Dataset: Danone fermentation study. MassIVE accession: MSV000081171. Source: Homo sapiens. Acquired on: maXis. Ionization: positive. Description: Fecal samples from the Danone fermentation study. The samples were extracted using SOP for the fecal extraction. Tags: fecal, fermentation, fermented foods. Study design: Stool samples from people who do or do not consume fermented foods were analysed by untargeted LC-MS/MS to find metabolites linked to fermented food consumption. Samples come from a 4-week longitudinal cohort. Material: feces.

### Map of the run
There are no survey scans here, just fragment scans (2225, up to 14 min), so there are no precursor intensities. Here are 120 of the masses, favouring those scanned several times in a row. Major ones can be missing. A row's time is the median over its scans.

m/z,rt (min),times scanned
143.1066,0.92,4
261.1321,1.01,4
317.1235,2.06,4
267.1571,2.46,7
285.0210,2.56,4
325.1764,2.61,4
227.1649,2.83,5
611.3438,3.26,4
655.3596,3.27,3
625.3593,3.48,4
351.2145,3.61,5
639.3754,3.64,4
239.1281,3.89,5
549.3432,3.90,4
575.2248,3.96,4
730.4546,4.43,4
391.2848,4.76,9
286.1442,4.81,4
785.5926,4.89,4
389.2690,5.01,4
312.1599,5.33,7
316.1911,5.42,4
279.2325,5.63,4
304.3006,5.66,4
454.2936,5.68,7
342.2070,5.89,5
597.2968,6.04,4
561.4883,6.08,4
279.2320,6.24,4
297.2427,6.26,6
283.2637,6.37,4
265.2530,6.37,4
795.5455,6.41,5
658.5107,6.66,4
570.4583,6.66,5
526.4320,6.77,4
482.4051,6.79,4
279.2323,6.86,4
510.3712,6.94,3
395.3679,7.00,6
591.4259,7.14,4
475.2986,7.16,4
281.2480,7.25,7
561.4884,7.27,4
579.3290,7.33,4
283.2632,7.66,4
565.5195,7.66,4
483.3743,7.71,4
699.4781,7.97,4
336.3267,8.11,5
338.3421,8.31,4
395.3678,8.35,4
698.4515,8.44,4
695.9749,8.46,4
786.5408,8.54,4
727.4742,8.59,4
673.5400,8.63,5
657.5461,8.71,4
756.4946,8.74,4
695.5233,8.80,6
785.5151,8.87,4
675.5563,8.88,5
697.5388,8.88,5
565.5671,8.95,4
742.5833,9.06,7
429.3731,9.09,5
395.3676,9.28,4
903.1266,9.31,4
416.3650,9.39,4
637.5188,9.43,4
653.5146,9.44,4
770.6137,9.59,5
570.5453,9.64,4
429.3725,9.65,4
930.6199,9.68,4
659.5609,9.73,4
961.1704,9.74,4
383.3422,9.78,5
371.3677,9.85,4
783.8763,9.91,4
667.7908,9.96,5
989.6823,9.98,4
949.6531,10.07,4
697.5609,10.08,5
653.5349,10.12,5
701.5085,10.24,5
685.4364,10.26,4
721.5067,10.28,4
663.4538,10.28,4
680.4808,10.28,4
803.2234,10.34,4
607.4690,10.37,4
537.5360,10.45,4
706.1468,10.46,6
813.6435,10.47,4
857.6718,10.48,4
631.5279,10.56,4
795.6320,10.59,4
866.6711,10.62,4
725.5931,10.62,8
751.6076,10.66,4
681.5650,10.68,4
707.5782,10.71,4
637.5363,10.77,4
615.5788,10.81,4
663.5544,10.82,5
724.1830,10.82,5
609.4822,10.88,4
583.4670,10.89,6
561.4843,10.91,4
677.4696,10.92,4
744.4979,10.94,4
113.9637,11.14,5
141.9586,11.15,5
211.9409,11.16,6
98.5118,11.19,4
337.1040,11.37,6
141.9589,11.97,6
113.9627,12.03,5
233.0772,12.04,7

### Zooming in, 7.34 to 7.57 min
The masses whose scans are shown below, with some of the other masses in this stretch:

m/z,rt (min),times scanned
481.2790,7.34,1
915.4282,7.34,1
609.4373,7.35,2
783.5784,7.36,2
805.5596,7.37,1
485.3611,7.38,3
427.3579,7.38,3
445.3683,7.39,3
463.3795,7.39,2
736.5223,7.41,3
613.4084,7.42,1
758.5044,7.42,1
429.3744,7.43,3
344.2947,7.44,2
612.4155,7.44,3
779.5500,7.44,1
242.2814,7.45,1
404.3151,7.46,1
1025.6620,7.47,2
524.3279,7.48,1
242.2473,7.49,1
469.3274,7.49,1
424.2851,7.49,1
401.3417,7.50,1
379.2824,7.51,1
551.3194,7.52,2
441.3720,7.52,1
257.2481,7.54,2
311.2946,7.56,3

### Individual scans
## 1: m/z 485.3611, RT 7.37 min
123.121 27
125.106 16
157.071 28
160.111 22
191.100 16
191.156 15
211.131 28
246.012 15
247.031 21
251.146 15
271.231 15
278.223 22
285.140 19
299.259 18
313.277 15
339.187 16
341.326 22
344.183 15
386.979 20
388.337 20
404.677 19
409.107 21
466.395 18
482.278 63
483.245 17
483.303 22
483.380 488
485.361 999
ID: Tentative composition C31H49O4+. This scan alone may not settle the call.

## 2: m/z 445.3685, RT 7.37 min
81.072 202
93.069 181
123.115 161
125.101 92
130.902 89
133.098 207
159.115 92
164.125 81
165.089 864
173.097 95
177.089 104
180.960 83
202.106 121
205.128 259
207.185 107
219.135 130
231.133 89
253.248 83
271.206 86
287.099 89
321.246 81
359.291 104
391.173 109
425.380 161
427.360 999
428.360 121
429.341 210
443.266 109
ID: Tentative composition C29H49O3+.

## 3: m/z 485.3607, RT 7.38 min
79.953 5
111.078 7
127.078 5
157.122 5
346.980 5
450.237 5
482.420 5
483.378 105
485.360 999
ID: Tentative composition C31H49O4+. This scan alone may not settle the call.

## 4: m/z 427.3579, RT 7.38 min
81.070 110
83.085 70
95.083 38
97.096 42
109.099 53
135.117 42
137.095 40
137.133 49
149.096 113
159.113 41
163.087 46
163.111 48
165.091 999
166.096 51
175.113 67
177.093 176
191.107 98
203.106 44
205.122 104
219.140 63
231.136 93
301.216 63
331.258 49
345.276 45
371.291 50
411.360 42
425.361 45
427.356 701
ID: Likely formula C29H46O2 ([M+H]+, ion C29H47O2+). This scan alone may not settle the call. Estimated probability 0.78.
Ranked candidates for C29H46O2 [M+H]+: CC(C)=CCCC(C)=CCCC(C)CCCC1(C)CCc2c(C)c(O)c(C)c(C)c2O1: 0.28 | Cc1c(C)c2c(c(C)c1O)CCC(C)(CCCC(C)CC=CC(C)C=CCC(C)C)O2: 0.13 | C=CC(C(C)CCC=C(C)CCCC(C)C)C1(C)CCc2c(C)c(O)c(C)c(C)c2O1: 0.10 | none of these: 0.49
Annotated peaks: 427.356: precursor | 301.216: C20H29O2+ (loss of C9H18) | 205.122: C13H17O2+ | 203.106: C13H15O2+ | 191.107: C12H15O2+ | 165.091: C10H13O2+ | 163.111: C11H15O+ | 149.096: C10H13O+ | 137.133: C10H17+ | 135.117: C10H15+ | 83.085: C6H11+ | 81.070: C6H9+

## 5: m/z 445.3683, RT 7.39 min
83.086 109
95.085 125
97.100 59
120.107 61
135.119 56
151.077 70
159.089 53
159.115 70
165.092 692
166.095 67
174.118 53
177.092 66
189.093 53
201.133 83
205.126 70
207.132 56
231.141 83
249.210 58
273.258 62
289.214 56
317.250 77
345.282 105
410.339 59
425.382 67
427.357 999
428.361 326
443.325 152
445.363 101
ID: Likely formula C29H48O3 ([M+H]+, ion C29H49O3+).

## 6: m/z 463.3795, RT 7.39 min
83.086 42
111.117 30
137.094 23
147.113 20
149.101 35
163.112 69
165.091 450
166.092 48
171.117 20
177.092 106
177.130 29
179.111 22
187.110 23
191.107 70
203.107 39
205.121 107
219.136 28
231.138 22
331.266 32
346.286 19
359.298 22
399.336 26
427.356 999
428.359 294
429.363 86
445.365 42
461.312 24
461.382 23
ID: [M+H]+ of C29H50O4; a weak lead is Cc1c(C)c2c(c(C)c1O)CCC(C)(CCCC(C)CCCC(C)(O)CCCC(C)(C)O)O2 or something close to it. Estimated probability 0.51. Likely class: Prenol lipids.
Ranked candidates for C29H50O4 [M+H]+: Cc1c(C)c2c(c(C)c1O)CCC(C)(CCCC(C)CCCC(C)(O)CCCC(C)(C)O)O2: 0.37 | CC1=C(C)C(=O)C(CCC(C)(O)CCCC(C)CCCC(C)CCCC(C)(C)O)=C(C)C1=O: 0.10 | Cc1c(C)c2c(c(C)c1O)CCC(C)(CCCC(C)CC(O)CC(C)CCCC(C)(C)O)O2: 0.09 | Cc1c(C)c2c(c(C)c1O)CC(O)C(C)(CCCC(C)CCCC(C)CCCC(C)CO)O2 (in silico): 0.04 | none of these: 0.40
Annotated peaks: 427.356: C29H47O2+ (loss of 2 H2O) | 191.107: C12H15O2+ | 177.092: C11H13O2+ | 165.091: C10H13O2+ | 163.112: C11H15O+ | 83.086: C6H11+

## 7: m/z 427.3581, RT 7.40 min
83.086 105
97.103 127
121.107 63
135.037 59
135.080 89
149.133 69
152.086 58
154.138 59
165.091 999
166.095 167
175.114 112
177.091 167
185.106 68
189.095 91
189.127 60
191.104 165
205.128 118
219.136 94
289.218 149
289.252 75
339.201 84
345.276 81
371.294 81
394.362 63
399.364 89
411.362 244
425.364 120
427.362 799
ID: Appears at about the same time as scan 6, and the two masses fit one molecule, C29H50O4, as [M+H]+ there and [M+H-2H2O]+ here. From this scan alone: Tentative formulas, best first: C29H47O2+ 0.36. By mass alone: 83.086 C6H11+.

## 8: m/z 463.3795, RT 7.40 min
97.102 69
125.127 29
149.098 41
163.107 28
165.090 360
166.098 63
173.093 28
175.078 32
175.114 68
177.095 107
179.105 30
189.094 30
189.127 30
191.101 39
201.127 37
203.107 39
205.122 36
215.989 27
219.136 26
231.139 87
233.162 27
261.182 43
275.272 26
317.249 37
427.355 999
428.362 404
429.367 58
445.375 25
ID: Tentative composition C29H51O4+. This scan alone may not settle the call.

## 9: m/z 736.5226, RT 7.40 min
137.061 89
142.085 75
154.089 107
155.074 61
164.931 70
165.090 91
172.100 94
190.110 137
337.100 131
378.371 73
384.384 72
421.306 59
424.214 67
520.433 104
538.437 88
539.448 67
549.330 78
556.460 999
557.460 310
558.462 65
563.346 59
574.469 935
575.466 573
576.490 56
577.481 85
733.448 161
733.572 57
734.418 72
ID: Neutral losses: C6H10O5 to 574.469, C6H12O6 to 556.460.

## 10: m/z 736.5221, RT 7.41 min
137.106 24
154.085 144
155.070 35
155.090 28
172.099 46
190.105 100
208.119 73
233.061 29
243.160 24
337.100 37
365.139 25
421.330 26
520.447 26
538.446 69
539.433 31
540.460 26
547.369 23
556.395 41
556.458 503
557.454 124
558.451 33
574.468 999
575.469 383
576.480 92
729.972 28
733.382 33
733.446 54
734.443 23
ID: Neutral losses: C6H10O5 to 574.468, C6H12O6 to 556.458.

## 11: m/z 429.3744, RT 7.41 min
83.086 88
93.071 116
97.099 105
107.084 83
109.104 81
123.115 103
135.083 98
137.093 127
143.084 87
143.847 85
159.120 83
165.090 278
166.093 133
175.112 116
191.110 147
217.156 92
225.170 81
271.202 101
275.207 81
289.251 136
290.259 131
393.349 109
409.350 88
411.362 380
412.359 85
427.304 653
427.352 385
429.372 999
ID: Ion formula C29H49O2+; adduct and structure open. This scan alone may not settle the call.

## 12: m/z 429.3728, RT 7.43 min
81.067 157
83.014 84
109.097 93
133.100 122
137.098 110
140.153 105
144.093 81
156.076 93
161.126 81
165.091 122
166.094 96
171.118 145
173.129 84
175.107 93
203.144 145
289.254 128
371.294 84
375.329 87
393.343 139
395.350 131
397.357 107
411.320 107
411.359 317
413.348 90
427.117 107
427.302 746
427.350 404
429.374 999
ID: Tentative composition C29H49O2+.

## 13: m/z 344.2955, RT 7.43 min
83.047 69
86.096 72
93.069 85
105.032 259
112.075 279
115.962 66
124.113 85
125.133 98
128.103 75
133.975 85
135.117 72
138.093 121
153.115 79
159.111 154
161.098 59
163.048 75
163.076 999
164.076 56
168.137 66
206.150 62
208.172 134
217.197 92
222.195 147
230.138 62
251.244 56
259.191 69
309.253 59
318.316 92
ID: By mass alone: 135.117 C10H15+, 125.133 C9H17+, 124.113 C8H14N+, 86.096 C5H12N+.

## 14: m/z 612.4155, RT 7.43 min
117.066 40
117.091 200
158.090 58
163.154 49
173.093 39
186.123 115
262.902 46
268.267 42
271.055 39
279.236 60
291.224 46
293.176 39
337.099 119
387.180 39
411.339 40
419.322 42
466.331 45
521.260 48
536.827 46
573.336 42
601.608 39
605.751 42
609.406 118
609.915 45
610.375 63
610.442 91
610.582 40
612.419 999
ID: By mass alone: 117.091 C6H13O2+, 117.066 C4H9N2O2+.

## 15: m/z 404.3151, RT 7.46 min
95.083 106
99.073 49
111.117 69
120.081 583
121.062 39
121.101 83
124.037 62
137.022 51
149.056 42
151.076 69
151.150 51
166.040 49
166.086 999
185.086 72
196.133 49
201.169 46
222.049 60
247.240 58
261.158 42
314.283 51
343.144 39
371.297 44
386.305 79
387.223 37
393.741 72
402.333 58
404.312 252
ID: [M+H]+ of C25H41NO3; probably Phe-C16:0, CCCCCCCCCCCCCCCC(=O)NC(Cc1ccccc1)C(=O)O or a near isomer. Estimated probability 0.75. Likely class: Carboxylic acids and derivatives.
Ranked candidates for C25H41NO3 [M+H]+: Phe-C16:0, CCCCCCCCCCCCCCCC(=O)NC(Cc1ccccc1)C(=O)O: 0.42 | none of these: 0.58
Annotated peaks: 404.312: precursor | 386.305: C25H40NO2+ (loss of H2O) | 196.133: C11H18NO2+ | 166.086: C9H12NO2+ | 151.076: C9H11O2+ | 121.101: C9H13+ | 120.081: C8H10N+ | 111.117: C8H15+

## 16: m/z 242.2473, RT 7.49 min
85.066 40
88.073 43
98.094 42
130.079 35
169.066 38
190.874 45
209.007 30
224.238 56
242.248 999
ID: Ion formula C15H32NO+; adduct and structure open. This scan alone may not settle the call.

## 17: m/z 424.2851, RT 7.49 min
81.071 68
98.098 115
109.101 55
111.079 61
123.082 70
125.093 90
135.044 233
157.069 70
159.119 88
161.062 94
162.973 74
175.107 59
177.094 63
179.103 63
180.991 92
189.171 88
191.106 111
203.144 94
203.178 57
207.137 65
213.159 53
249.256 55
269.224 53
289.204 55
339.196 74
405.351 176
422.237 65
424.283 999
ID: Tentative composition C27H38NO3+.

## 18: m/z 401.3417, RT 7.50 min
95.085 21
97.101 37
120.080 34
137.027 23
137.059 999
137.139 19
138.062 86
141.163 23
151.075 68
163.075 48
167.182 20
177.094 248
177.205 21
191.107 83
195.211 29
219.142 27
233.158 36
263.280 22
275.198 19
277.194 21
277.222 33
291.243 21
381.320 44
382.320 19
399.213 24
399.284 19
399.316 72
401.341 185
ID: Tentative composition C27H45O2+. This scan alone may not settle the call. Estimated probability 0.76.
Annotated peaks: 401.341: precursor | 191.107: C12H15O2+ | 163.075: C10H11O2+ | 151.075: C9H11O2+ | 137.059: C8H9O2+

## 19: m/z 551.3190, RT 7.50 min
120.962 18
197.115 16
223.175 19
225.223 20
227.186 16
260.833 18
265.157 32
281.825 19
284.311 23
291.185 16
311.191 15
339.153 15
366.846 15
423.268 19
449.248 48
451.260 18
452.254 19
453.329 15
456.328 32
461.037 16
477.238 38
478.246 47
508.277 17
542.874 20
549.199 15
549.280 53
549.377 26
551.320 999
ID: Tentative composition C28H48NaO9+. This ion alone may not settle the call.

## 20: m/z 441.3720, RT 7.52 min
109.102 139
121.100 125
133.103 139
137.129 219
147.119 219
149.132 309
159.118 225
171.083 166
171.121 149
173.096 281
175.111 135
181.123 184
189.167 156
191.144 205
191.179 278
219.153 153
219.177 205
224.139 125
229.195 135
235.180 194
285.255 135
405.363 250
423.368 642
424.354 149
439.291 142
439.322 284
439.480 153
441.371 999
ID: Tentative composition C30H49O2+.

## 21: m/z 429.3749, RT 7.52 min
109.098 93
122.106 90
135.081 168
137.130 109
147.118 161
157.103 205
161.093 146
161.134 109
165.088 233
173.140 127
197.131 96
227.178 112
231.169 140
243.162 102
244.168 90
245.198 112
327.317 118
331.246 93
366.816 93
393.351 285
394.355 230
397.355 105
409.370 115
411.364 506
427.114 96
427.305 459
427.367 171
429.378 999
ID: Neutral losses: H2O to 411.364, HF to 409.370. By mass alone: 173.140 C7H17N4O+.

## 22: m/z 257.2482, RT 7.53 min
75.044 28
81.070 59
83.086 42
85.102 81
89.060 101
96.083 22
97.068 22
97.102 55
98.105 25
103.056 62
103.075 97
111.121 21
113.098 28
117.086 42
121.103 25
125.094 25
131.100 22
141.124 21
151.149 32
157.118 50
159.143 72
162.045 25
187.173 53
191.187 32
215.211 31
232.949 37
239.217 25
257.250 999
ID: By mass alone: 83.086 C6H11+, 75.044 C3H7O2+.

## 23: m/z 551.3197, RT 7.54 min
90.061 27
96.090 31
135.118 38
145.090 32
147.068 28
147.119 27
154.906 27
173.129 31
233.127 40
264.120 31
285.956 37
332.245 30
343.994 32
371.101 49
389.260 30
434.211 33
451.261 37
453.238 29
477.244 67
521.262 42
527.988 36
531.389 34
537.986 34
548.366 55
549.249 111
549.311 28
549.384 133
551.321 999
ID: Tentative composition C28H48NaO9+. This ion alone may not settle the call.

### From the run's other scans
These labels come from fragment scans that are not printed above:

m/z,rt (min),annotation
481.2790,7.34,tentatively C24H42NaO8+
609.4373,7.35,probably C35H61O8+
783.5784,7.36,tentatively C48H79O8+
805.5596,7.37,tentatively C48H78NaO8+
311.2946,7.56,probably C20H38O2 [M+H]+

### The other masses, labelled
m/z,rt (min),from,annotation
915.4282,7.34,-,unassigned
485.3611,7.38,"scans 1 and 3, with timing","tentatively C31H49O4+, though it may just be [M+Na]+ of the molecule that gives 463.3795 (C29H50O4)"
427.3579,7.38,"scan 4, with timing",probably [M+H-2H2O]+ of the molecule that gives 463.3795 (C29H50O4)
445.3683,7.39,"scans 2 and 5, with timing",probably [M+H-H2O]+ of the molecule that gives 463.3795 (C29H50O4)
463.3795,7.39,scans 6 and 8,"tentatively Cc1c(C)c2c(c(C)c1O)CCC(C)(CCCC(C)CCCC(C)(O)CCCC(C)(C)O)O2 or an isomer, C29H50O4 [M+H]+"
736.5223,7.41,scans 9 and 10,unassigned
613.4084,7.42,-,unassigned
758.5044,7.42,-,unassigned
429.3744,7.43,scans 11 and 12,probably C29H49O2+
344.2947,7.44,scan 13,unassigned
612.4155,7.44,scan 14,unassigned
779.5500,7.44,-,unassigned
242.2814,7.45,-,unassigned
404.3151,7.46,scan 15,"likely Phe-C16:0 or an isomer, C25H41NO3 [M+H]+"
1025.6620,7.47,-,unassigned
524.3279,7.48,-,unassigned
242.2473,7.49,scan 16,probably C15H32NO+
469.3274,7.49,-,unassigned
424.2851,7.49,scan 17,tentatively C27H38NO3+
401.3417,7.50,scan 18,tentatively C27H45O2+
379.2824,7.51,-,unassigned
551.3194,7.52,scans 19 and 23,tentatively C28H48NaO9+
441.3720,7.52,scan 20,tentatively C30H49O2+
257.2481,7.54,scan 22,unassigned

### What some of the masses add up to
- At 7.39 min, 3 masses probably come from one molecule, tentatively Cc1c(C)c2c(c(C)c1O)CCC(C)(CCCC(C)CCCC(C)(O)CCCC(C)(C)O)O2 or an isomer (C29H50O4): 463.3795 [M+H]+, 445.3683 [M+H-H2O]+ and 427.3579 [M+H-2H2O]+.